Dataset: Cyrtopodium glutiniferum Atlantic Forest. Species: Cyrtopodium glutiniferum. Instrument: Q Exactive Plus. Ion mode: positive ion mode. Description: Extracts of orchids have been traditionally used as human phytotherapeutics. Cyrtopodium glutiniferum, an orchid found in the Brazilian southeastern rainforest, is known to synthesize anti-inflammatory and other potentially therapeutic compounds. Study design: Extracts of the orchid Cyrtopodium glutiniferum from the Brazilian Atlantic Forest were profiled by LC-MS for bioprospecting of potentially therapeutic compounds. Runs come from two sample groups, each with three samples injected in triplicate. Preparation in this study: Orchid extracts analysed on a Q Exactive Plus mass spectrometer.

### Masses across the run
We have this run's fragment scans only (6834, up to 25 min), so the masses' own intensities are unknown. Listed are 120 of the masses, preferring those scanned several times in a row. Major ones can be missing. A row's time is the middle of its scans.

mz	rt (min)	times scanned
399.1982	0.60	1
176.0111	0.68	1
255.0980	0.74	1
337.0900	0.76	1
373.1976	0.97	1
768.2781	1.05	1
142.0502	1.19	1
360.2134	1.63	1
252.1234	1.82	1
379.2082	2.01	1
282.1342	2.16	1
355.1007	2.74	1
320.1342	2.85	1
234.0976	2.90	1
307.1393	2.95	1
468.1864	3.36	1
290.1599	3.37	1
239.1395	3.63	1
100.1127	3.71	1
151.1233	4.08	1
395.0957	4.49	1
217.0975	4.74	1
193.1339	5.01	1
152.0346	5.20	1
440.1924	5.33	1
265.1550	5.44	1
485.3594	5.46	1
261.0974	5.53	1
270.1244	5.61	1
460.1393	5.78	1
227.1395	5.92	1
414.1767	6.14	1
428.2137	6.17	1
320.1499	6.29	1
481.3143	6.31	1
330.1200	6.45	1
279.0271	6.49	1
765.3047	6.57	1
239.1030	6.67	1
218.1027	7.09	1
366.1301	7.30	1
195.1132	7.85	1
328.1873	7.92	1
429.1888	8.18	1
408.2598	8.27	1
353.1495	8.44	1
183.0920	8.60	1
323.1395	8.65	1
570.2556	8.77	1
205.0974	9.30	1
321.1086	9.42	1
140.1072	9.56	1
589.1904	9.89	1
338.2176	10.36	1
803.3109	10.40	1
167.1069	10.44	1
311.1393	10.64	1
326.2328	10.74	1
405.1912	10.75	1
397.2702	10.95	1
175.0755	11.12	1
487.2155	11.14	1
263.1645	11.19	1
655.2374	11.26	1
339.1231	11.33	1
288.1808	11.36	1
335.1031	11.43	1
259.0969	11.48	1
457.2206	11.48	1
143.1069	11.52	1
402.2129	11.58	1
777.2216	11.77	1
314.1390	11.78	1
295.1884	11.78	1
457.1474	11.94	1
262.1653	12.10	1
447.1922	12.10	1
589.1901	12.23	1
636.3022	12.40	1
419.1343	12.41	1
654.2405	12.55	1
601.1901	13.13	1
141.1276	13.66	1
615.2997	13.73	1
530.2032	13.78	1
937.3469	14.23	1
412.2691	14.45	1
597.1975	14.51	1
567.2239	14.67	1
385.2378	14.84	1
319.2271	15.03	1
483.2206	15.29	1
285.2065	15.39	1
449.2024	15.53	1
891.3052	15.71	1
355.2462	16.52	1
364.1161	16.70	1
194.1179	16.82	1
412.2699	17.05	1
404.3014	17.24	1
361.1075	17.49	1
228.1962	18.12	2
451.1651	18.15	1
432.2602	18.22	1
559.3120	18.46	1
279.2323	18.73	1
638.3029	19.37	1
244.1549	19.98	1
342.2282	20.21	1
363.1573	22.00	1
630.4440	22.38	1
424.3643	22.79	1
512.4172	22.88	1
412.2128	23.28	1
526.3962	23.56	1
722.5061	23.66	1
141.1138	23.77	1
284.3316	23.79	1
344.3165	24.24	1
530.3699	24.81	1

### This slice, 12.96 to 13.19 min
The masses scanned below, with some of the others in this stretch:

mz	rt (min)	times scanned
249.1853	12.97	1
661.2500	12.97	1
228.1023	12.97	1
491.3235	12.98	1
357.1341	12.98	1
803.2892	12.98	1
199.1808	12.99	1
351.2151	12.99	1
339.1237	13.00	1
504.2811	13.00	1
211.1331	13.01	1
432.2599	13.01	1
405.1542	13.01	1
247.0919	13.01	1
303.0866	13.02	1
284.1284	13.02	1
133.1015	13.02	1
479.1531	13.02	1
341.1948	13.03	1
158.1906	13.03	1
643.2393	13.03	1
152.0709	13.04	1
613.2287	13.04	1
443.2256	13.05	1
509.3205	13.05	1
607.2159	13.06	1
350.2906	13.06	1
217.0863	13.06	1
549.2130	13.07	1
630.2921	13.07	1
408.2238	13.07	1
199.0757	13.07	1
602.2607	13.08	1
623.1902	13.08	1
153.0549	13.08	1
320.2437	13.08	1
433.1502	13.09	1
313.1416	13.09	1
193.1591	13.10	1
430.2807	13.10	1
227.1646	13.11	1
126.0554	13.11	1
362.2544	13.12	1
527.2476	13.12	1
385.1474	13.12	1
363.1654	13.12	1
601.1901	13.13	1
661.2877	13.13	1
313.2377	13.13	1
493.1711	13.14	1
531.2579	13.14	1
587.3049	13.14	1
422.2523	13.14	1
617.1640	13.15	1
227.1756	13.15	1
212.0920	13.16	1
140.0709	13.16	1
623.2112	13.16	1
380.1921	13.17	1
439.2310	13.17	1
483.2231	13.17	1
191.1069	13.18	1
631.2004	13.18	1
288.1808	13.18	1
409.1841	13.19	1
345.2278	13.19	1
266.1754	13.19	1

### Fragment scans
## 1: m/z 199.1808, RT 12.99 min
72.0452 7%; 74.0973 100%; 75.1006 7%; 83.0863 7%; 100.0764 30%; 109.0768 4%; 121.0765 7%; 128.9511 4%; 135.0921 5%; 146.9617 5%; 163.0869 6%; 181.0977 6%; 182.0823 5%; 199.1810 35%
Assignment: C11H23N2O+; most likely C11H22N2O as [M+H]+. No structure assigned. Class: Organic carbonic acids and derivatives.
Fragment ions: 72.0452 C3H6NO+; 74.0973 C4H12N+; 83.0863 C6H11+; 100.0764 C5H10NO+ loss of C6H13N; 199.1810 C11H23N2O+ (precursor)
Chance of each structure for C11H22N2O [M+H]+: 0.17 3-cyclohexyl-1,1-diethylurea, CCN(CC)C(=O)NC1CCCCC1; 0.05 3-(cyclopentylmethyl)-1,1-diethylurea, CCN(CC)C(=O)NCC1CCCC1; 0.78 not listed

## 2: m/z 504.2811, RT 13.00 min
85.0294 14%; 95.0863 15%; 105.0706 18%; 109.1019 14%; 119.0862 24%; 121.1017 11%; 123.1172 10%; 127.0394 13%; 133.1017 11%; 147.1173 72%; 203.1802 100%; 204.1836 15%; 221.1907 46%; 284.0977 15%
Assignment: C24H42NO10+; most likely C24H38O10 as [M+NH4]+. No structure assigned. Class: Prenol lipids.
Fragment ions: 85.0294 C4H5O2+; 95.0863 C7H11+; 105.0706 C8H9+; 109.1019 C8H13+; 119.0862 C9H11+; 121.1017 C9H13+; 123.1172 C9H15+; 127.0394 C6H7O3+; 133.1017 C10H13+; 147.1173 C11H15+; 203.1802 C15H23+; 221.1907 C15H25O+

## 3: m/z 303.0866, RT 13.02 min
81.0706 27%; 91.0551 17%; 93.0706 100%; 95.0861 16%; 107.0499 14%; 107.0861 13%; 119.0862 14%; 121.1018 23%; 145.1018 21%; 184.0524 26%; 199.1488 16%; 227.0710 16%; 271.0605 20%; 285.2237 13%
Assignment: C16H15O6+; most likely C16H14O6 as [M+H]+. No structure assigned.
Fragment ions: 81.0706 C6H9+; 91.0551 C7H7+; 93.0706 C7H9+; 107.0499 C7H7O+; 107.0861 C8H11+; 119.0862 C9H11+; 184.0524 C12H8O2+•; 227.0710 C14H11O3+ loss of C2H4O3; 271.0605 C15H11O5+ loss of CH4O

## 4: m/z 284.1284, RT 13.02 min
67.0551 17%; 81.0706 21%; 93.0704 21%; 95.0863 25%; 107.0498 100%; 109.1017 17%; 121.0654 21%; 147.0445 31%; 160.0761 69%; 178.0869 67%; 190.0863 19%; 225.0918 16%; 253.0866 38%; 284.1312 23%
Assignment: C17H18NO3+; most likely C17H17NO3 as [M+H]+. No structure assigned.
Fragment ions: 67.0551 C5H7+; 81.0706 C6H9+; 93.0704 C7H9+; 95.0863 C7H11+; 107.0498 C7H7O+; 109.1017 C8H13+; 121.0654 C8H9O+; 147.0445 C9H7O2+; 160.0761 C10H10NO+; 178.0869 C10H12NO2+; 190.0863 C11H12NO2+ loss of C6H6O; 225.0918 C15H13O2+ loss of C2H5NO; 253.0866 C16H13O3+ loss of CH5N; 284.1312 C17H18NO3+ (precursor)

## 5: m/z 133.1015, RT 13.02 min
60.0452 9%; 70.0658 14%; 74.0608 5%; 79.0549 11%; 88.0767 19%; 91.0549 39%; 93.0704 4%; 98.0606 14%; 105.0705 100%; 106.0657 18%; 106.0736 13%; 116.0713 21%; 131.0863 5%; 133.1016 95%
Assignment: Mass differences fit C2H4 to 105.0705, C3H6 to 91.0549. Low-mass fragments fit 105.0705 C8H9+, 91.0549 C7H7+, 79.0549 C6H7+.

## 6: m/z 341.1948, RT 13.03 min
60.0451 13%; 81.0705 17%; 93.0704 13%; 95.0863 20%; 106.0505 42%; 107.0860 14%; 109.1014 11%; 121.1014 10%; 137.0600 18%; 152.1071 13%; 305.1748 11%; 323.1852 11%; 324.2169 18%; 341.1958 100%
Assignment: Ion formula probably C16H30NaO6+. Another ion of the same compound would help confirm this.
Fragment ions: 81.0705 C6H9+; 93.0704 C7H9+; 95.0863 C7H11+; 107.0860 C8H11+; 109.1014 C8H13+; 121.1014 C9H13+; 137.0600 C8H9O2+; 323.1852 C16H28NaO5+ loss of H2O; 341.1958 C16H30NaO6+ (precursor)

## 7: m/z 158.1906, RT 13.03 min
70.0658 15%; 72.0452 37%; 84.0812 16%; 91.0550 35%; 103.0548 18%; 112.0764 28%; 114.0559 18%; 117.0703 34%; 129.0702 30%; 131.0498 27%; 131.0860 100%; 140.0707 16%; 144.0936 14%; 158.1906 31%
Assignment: Unknown.

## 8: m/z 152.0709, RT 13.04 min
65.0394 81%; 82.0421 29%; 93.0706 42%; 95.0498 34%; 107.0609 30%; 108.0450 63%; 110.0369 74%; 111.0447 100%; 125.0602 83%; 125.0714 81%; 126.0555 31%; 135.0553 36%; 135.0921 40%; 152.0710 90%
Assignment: The ion is C8H10NO2+.
Fragment ions: 65.0394 C5H5+ loss of C3H5NO2; 93.0706 C7H9+ loss of CHNO2; 95.0498 C6H7O+ loss of C2H3NO; 108.0450 C6H6NO+ loss of C2H4O; 110.0369 C6H6O2+•; 111.0447 C6H7O2+ loss of C2H3N; 125.0602 C7H9O2+ loss of HCN; 126.0555 C6H8NO2+ loss of C2H2; 152.0710 C8H10NO2+ (precursor)

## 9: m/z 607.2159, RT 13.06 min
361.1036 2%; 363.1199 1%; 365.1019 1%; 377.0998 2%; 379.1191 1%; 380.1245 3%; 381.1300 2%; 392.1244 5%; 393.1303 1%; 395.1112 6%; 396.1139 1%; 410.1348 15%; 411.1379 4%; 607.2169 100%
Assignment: C31H36NaO11+; most likely C31H36O11 as [M+Na]+. No structure assigned. Class: 2-arylbenzofuran flavonoids.
Fragment ions: 365.1019 C19H18NaO6+; 379.1191 C22H19O6+; 380.1245 C20H21NaO6+•; 392.1244 C21H21NaO6+•; 395.1112 C20H20NaO7+; 410.1348 C21H23NaO7+•; 607.2169 C31H36NaO11+ (precursor)
Chance of each structure for C31H36O11 [M+Na]+: 0.47 buddlenol B, COc1cc(C(O)C(CO)Oc2c(OC)cc(C3Oc4c(OC)cc(C=CCO)cc4C3CO)cc2OC)ccc1O; 0.53 not listed

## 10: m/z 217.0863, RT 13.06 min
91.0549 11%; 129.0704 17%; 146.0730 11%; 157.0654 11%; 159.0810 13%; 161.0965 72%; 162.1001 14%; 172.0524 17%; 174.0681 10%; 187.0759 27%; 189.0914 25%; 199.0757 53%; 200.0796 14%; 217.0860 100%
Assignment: The ion is C13H13O3+.
Fragment ions: 91.0549 C7H7+; 129.0704 C10H9+ loss of C3H4O3; 146.0730 C10H10O+•; 157.0654 C11H9O+ loss of C2H4O2; 159.0810 C11H11O+ loss of C2H2O2; 161.0965 C11H13O+ loss of C2O2; 172.0524 C11H8O2+•; 174.0681 C11H10O2+•; 187.0759 C12H11O2+ loss of CH2O; 189.0914 C12H13O2+ loss of CO; 199.0757 C13H11O2+ loss of H2O; 217.0860 C13H13O3+ (precursor)

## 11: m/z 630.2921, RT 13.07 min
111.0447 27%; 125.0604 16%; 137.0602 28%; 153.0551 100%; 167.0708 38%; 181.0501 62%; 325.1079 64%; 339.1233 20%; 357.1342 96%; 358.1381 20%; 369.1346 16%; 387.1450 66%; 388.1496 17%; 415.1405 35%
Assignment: C33H44NO11+; most likely C33H40O11 as [M+NH4]+. No structure assigned.
Fragment ions: 111.0447 C6H7O2+; 125.0604 C7H9O2+; 137.0602 C8H9O2+; 153.0551 C8H9O3+; 167.0708 C9H11O3+; 181.0501 C9H9O4+; 325.1079 C19H17O5+; 357.1342 C20H21O6+; 369.1346 C21H21O6+; 387.1450 C21H23O7+; 415.1405 C22H23O8+

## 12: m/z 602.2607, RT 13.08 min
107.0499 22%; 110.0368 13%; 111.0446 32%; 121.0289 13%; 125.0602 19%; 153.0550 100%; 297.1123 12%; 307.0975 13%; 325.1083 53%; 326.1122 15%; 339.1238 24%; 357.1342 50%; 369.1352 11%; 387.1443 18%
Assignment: Appears at about the same time as scan 9, and the two masses fit one molecule, C31H36O11, as [M+Na]+ there and [M+NH4]+ here. The ion is then C31H40NO11+.
Fragment ions: 107.0499 C7H7O+; 110.0368 C6H6O2+•; 111.0446 C6H7O2+; 121.0289 C7H5O2+; 125.0602 C7H9O2+; 153.0550 C8H9O3+; 307.0975 C19H15O4+; 325.1083 C19H17O5+; 339.1238 C20H19O5+; 357.1342 C20H21O6+; 369.1352 C21H21O6+
Chance of each structure for C31H36O11 [M+NH4]+: 0.19 buddlenol B, COc1cc(C(O)C(CO)Oc2c(OC)cc(C3Oc4c(OC)cc(C=CCO)cc4C3CO)cc2OC)ccc1O; 0.04 COC1=CC2(C=C(OC)C1=O)C(CO)C(c1ccc(O)c(OC)c1)OC2C(CO)Oc1ccc(C=CCO)cc1OC; 0.04 Hedyotol C, COc1cc(C(O)C(CO)Oc2c(OC)cc(C3OCC4C(c5ccc(O)c(OC)c5)OCC34)cc2OC)ccc1O; 0.73 not listed

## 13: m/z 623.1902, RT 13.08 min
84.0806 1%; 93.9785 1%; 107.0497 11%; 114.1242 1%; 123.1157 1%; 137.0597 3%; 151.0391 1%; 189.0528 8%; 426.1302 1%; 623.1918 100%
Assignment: Elutes with scan 9, and together they fit one molecule, C31H36O11, as [M+Na]+ there and [M+K]+ here. So this ion is probably C31H36KO11+.
Fragment ions: 107.0497 C7H7O+; 137.0597 C8H9O2+; 151.0391 C8H7O3+; 189.0528 C6H14KO4+; 623.1918 C31H36KO11+ (precursor)

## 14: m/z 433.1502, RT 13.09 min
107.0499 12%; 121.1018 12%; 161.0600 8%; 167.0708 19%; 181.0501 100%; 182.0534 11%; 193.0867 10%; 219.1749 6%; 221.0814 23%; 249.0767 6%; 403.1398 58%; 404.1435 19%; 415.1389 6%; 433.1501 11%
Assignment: C22H25O9+; most likely C22H24O9 as [M+H]+. No structure assigned.
Fragment ions: 107.0499 C7H7O+; 121.1018 C9H13+; 161.0600 C10H9O2+; 167.0708 C9H11O3+; 181.0501 C9H9O4+; 193.0867 C11H13O3+; 221.0814 C12H13O4+; 249.0767 C13H13O5+; 403.1398 C21H23O8+ loss of CH2O; 433.1501 C22H25O9+ (precursor)
Chance of each structure for C22H24O9 [M+H]+: 0.18 C=C(C(=O)c1cc(OC)c(O)c(OC)c1)C(CO)C(=O)c1cc(OC)c(O)c(OC)c1; 0.09 COc1cc(C2OC(=O)C3C(c4cc(OC)c(O)c(OC)c4)OCC23)cc(OC)c1O (in silico); 0.73 not listed

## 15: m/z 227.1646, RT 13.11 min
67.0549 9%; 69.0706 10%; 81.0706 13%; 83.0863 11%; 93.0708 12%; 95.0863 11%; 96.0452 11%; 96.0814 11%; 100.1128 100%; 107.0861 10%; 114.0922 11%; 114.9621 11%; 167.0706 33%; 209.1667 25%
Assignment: C13H23O3+; most likely C13H22O3 as [M+H]+. No structure assigned. Much of the strong signal is not assigned to this ion.

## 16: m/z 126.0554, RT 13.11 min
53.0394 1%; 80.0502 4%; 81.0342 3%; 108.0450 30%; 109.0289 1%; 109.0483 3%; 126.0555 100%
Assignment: The ion is C6H8NO2+.
Fragment ions: 80.0502 C5H6N+ loss of CH2O2; 81.0342 C5H5O+ loss of CH3NO; 108.0450 C6H6NO+ loss of H2O; 109.0289 C6H5O2+ loss of NH3; 126.0555 C6H8NO2+ (precursor)

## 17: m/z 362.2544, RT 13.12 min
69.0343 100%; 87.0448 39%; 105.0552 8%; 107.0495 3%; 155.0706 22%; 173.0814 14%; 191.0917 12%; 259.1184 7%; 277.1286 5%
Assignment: The ion is C18H36NO6+.
Fragment ions: 69.0343 C4H5O+; 87.0448 C4H7O2+; 105.0552 C4H9O3+; 155.0706 C8H11O3+; 173.0814 C8H13O4+; 191.0917 C8H15O5+

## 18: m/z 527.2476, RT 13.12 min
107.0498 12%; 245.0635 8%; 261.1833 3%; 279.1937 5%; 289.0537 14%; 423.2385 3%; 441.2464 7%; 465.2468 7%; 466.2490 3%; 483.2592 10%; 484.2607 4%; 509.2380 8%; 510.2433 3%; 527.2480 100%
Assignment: C24H40NaO11+; most likely C24H40O11 as [M+Na]+. No structure assigned. Class: Prenol lipids.
Fragment ions: 107.0498 C7H7O+; 245.0635 C8H14NaO7+; 261.1833 C15H26NaO2+; 279.1937 C15H28NaO3+; 289.0537 C9H14NaO9+; 423.2385 C21H36NaO7+; 483.2592 C23H40NaO9+ loss of CO2; 509.2380 C24H38NaO10+ loss of H2O; 527.2480 C24H40NaO11+ (precursor)

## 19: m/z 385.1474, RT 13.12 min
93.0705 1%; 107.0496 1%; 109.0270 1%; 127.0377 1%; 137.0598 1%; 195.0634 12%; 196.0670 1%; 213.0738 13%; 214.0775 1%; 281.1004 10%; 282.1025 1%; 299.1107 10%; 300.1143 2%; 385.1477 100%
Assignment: Likely CC(O)CC(=O)OC(C)CC(=O)OC(C)CC(=O)OC(C)CC(=O)O (C16H26O9, [M+Na]+). Class: Carboxylic acids and derivatives.
Fragment ions: 93.0705 C7H9+; 107.0496 C7H7O+; 109.0270 C4H6NaO2+; 127.0377 C4H8NaO3+; 137.0598 C8H9O2+; 195.0634 C8H12NaO4+; 213.0738 C8H14NaO5+; 281.1004 C12H18NaO6+; 299.1107 C12H20NaO7+ loss of C4H6O2; 385.1477 C16H26NaO9+ (precursor)
Chance of each structure for C16H26O9 [M+Na]+: 0.78 CC(O)CC(=O)OC(C)CC(=O)OC(C)CC(=O)OC(C)CC(=O)O; 0.22 not listed

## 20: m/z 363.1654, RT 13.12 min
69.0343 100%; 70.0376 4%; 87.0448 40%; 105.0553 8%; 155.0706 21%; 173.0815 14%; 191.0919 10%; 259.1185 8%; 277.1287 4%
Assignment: Elutes with scan 19, and together they fit one molecule, C16H26O9, as [M+Na]+ there and [M+H]+ here. So this ion is probably C16H27O9+.
Fragment ions: 69.0343 C4H5O+; 87.0448 C4H7O2+; 105.0553 C4H9O3+; 155.0706 C8H11O3+; 173.0815 C8H13O4+; 191.0919 C8H15O5+; 259.1185 C12H19O6+; 277.1287 C12H21O7+ loss of C4H6O2

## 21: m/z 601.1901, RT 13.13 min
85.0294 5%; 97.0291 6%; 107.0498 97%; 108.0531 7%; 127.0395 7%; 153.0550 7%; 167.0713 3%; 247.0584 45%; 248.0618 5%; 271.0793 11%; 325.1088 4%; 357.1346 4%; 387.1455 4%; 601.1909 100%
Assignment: C28H34NaO13+; most likely C28H34O13 as [M+Na]+. No structure assigned. Class: Organooxygen compounds.
Fragment ions: 85.0294 C4H5O2+; 97.0291 C5H5O2+; 107.0498 C7H7O+; 127.0395 C6H7O3+; 153.0550 C8H9O3+; 247.0584 C11H12NaO5+; 271.0793 C10H16NaO7+; 325.1088 C19H17O5+; 601.1909 C28H34NaO13+ (precursor)

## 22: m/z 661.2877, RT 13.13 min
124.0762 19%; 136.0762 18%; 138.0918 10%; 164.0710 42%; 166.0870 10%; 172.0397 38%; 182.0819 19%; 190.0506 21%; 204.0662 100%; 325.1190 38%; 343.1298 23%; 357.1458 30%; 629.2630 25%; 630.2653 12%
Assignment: C35H41N4O9+; most likely C35H40N4O9 as [M+H]+. No structure assigned. Class: Tetrapyrroles and derivatives.
Fragment ions: 124.0762 C7H10NO+; 136.0762 C8H10NO+; 138.0918 C8H12NO+; 164.0710 C9H10NO2+; 166.0870 C9H12NO2+; 172.0397 C10H6NO2+; 182.0819 C9H12NO3+; 190.0506 C10H8NO3+; 204.0662 C11H10NO3+; 325.1190 C18H17N2O4+; 343.1298 C18H19N2O5+; 357.1458 C19H21N2O5+; 629.2630 C34H37N4O8+ loss of CH4O

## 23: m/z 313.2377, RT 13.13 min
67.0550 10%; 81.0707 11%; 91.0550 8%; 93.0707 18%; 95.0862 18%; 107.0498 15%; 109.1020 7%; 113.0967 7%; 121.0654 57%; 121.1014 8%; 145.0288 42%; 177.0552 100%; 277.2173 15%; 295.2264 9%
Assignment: The ion is C18H33O4+.
Fragment ions: 67.0550 C5H7+; 81.0707 C6H9+; 91.0550 C7H7+; 93.0707 C7H9+; 95.0862 C7H11+; 107.0498 C7H7O+; 109.1020 C8H13+; 113.0967 C7H13O+; 121.0654 C8H9O+; 121.1014 C9H13+; 277.2173 C18H29O2+ loss of 2 H2O

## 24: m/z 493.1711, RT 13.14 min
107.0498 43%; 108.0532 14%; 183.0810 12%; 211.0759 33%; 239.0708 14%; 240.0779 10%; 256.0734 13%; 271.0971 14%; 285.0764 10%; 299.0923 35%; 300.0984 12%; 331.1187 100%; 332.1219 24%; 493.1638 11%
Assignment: The ion is C24H29O11+.
Fragment ions: 107.0498 C7H7O+; 183.0810 C13H11O+; 211.0759 C14H11O2+; 239.0708 C15H11O3+; 256.0734 C15H12O4+•; 271.0971 C16H15O4+; 285.0764 C16H13O5+; 299.0923 C17H15O5+; 331.1187 C18H19O6+

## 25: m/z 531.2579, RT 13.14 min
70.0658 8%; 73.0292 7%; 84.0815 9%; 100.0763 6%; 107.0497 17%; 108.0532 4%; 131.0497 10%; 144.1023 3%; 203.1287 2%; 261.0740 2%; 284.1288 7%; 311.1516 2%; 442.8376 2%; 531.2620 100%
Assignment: Low-mass fragments fit 144.1023 C7H14NO2+, 107.0497 C7H7O+, 100.0763 C5H10NO+, 84.0815 C5H10N+, 73.0292 C3H5O2+, 70.0658 C4H8N+.

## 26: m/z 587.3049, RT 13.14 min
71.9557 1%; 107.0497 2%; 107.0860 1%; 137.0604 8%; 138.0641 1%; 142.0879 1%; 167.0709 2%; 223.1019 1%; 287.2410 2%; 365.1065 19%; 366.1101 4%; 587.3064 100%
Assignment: C27H48NaO12+; most likely C27H48O12 as [M+Na]+. No structure assigned. Another ion of the same compound would help confirm this.
Fragment ions: 107.0497 C7H7O+; 107.0860 C8H11+; 137.0604 C8H9O2+; 167.0709 C9H11O3+; 365.1065 C12H22NaO11+; 587.3064 C27H48NaO12+ (precursor)

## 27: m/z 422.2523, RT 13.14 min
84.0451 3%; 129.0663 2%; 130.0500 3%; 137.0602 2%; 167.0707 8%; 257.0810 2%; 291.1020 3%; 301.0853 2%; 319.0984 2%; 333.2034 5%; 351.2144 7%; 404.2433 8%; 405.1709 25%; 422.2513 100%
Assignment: The ion is C21H37NNaO6+. Another ion of the same compound would help confirm this.

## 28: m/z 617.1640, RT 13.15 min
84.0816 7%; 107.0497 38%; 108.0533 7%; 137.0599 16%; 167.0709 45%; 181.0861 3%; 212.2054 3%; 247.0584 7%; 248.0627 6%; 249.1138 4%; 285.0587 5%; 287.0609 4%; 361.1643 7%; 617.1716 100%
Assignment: Elutes with scan 21, and the two masses fit one molecule, C28H34O13, as [M+Na]+ there and [M+K]+ here. Without that clue: Low-mass fragments fit 107.0497 C7H7O+, 84.0816 C5H10N+.

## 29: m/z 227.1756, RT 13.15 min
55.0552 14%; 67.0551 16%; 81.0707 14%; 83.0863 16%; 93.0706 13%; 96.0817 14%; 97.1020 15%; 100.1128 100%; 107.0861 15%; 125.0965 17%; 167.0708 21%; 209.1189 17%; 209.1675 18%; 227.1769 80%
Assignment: Ion formula probably C12H23N2O2+.
Fragment ions: 55.0552 C4H7+; 67.0551 C5H7+; 81.0707 C6H9+; 83.0863 C6H11+; 93.0706 C7H9+; 96.0817 C6H10N+; 97.1020 C7H13+; 100.1128 C6H14N+; 107.0861 C8H11+; 125.0965 C8H13O+; 227.1769 C12H23N2O2+ (precursor)

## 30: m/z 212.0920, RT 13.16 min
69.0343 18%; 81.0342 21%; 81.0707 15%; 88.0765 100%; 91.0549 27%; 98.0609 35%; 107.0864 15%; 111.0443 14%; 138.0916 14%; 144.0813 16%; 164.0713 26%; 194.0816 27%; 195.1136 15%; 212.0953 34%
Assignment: The ion is C10H14NO4+.
Fragment ions: 69.0343 C4H5O+; 81.0342 C5H5O+; 81.0707 C6H9+; 88.0765 C4H10NO+; 91.0549 C7H7+; 98.0609 C5H8NO+; 107.0864 C8H11+; 111.0443 C6H7O2+; 138.0916 C8H12NO+ loss of C2H2O3; 164.0713 C9H10NO2+ loss of CH4O2; 194.0816 C10H12NO3+ loss of H2O; 212.0953 C10H14NO4+ (precursor)

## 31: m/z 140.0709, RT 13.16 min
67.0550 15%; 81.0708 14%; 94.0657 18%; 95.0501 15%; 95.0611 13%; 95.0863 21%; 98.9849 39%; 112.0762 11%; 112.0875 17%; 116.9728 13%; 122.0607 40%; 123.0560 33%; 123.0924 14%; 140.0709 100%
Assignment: The ion is C7H10NO2+.

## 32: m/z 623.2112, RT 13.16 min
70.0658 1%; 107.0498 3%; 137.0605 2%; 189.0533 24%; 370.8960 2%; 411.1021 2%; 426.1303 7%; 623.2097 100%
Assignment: C31H36NaO12+; most likely C31H36O12 as [M+Na]+. No structure assigned.
Fragment ions: 107.0498 C7H7O+; 137.0605 C8H9O2+; 189.0533 C9H10NaO3+; 426.1303 C21H23NaO8+•; 623.2097 C31H36NaO12+ (precursor)

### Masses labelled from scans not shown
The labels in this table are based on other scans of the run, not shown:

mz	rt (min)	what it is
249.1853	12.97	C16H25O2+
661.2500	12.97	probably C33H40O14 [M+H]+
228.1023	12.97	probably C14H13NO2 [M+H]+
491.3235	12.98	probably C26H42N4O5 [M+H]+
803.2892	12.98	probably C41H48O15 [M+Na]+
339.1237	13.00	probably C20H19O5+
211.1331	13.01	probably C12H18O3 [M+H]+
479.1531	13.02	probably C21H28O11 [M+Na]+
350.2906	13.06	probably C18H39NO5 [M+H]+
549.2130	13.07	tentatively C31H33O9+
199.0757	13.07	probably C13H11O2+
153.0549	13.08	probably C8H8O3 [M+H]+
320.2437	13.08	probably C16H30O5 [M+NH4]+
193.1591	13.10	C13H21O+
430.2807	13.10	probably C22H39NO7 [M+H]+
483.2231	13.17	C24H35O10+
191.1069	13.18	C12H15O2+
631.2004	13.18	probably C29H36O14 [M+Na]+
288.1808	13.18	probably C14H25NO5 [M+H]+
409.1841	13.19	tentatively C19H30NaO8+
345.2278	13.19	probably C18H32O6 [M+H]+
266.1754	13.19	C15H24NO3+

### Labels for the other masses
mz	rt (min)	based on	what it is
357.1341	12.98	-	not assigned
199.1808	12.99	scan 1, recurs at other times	probably C11H22N2O [M+H]+ (perhaps background, or a peak's tail)
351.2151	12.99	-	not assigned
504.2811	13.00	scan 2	probably C24H38O10 [M+NH4]+
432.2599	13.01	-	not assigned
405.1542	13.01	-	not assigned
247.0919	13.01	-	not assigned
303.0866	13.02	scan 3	probably C16H14O6 [M+H]+
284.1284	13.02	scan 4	probably C17H17NO3 [M+H]+
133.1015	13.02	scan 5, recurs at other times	not assigned (perhaps background, or a peak's tail)
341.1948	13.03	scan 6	tentatively C16H30NaO6+
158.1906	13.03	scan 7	not assigned
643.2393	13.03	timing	probably [M+H-H2O]+ of the molecule that gives 661.2500 (C33H40O14)
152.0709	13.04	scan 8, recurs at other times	C8H10NO2+ (perhaps background, or a peak's tail)
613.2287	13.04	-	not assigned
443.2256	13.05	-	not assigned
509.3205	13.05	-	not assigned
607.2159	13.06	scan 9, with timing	probably [M+Na]+ of the molecule that gives 602.2607 (C31H36O11)
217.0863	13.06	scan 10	C13H13O3+
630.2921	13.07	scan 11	probably C33H40O11 [M+NH4]+
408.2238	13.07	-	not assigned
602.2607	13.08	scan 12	probably C31H36O11 [M+NH4]+
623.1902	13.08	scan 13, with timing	probably [M+K]+ of the molecule that gives 602.2607 (C31H36O11)
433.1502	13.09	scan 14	probably C22H24O9 [M+H]+
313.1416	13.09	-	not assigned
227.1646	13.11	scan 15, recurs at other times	probably C13H22O3 [M+H]+ (the spectrum may be mixed) (perhaps background, or a peak's tail)
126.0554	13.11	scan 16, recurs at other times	C6H8NO2+ (perhaps background, or a peak's tail)
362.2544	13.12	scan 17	C18H36NO6+
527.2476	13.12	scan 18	probably C24H40O11 [M+Na]+
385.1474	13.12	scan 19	likely CC(O)CC(=O)OC(C)CC(=O)OC(C)CC(=O)OC(C)CC(=O)O, C16H26O9 [M+Na]+
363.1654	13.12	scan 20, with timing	probably [M+H]+ of the molecule that gives 385.1474 (C16H26O9)
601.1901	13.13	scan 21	probably C28H34O13 [M+Na]+
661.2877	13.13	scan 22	probably C35H40N4O9 [M+H]+
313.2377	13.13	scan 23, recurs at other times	C18H33O4+ (perhaps background, or a peak's tail)
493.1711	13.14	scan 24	C24H29O11+
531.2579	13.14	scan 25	not assigned
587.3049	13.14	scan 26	probably C27H48O12 [M+Na]+
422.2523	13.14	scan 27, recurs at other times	probably C21H37NNaO6+ (perhaps background, or a peak's tail)
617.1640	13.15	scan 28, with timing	probably [M+K]+ of the molecule that gives 601.1901 (C28H34O13)
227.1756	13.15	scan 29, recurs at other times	tentatively C12H23N2O2+ (perhaps background, or a peak's tail)
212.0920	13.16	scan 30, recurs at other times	C10H14NO4+ (perhaps background, or a peak's tail)
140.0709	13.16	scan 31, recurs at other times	probably C7H10NO2+ (perhaps background, or a peak's tail)
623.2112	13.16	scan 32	probably C31H36O12 [M+Na]+
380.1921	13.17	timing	probably [M+NH4]+ of the molecule that gives 385.1474 (C16H26O9)
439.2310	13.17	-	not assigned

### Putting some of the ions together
- At 12.97 min, 2 masses probably come from one molecule, C33H40O14: 661.2500 [M+H]+ and 643.2393 [M+H-H2O]+.
- At 13.08 min, 3 masses probably come from one molecule, C31H36O11: 602.2607 [M+NH4]+, 607.2159 [M+Na]+ and 623.1902 [M+K]+.
- At 13.12 min, 3 masses probably come from one molecule, likely CC(O)CC(=O)OC(C)CC(=O)OC(C)CC(=O)OC(C)CC(=O)O (C16H26O9): 385.1474 [M+Na]+, 363.1654 [M+H]+ and 380.1921 [M+NH4]+.
- At 13.13 min, 2 masses probably come from one molecule, C28H34O13: 601.1901 [M+Na]+ and 617.1640 [M+K]+.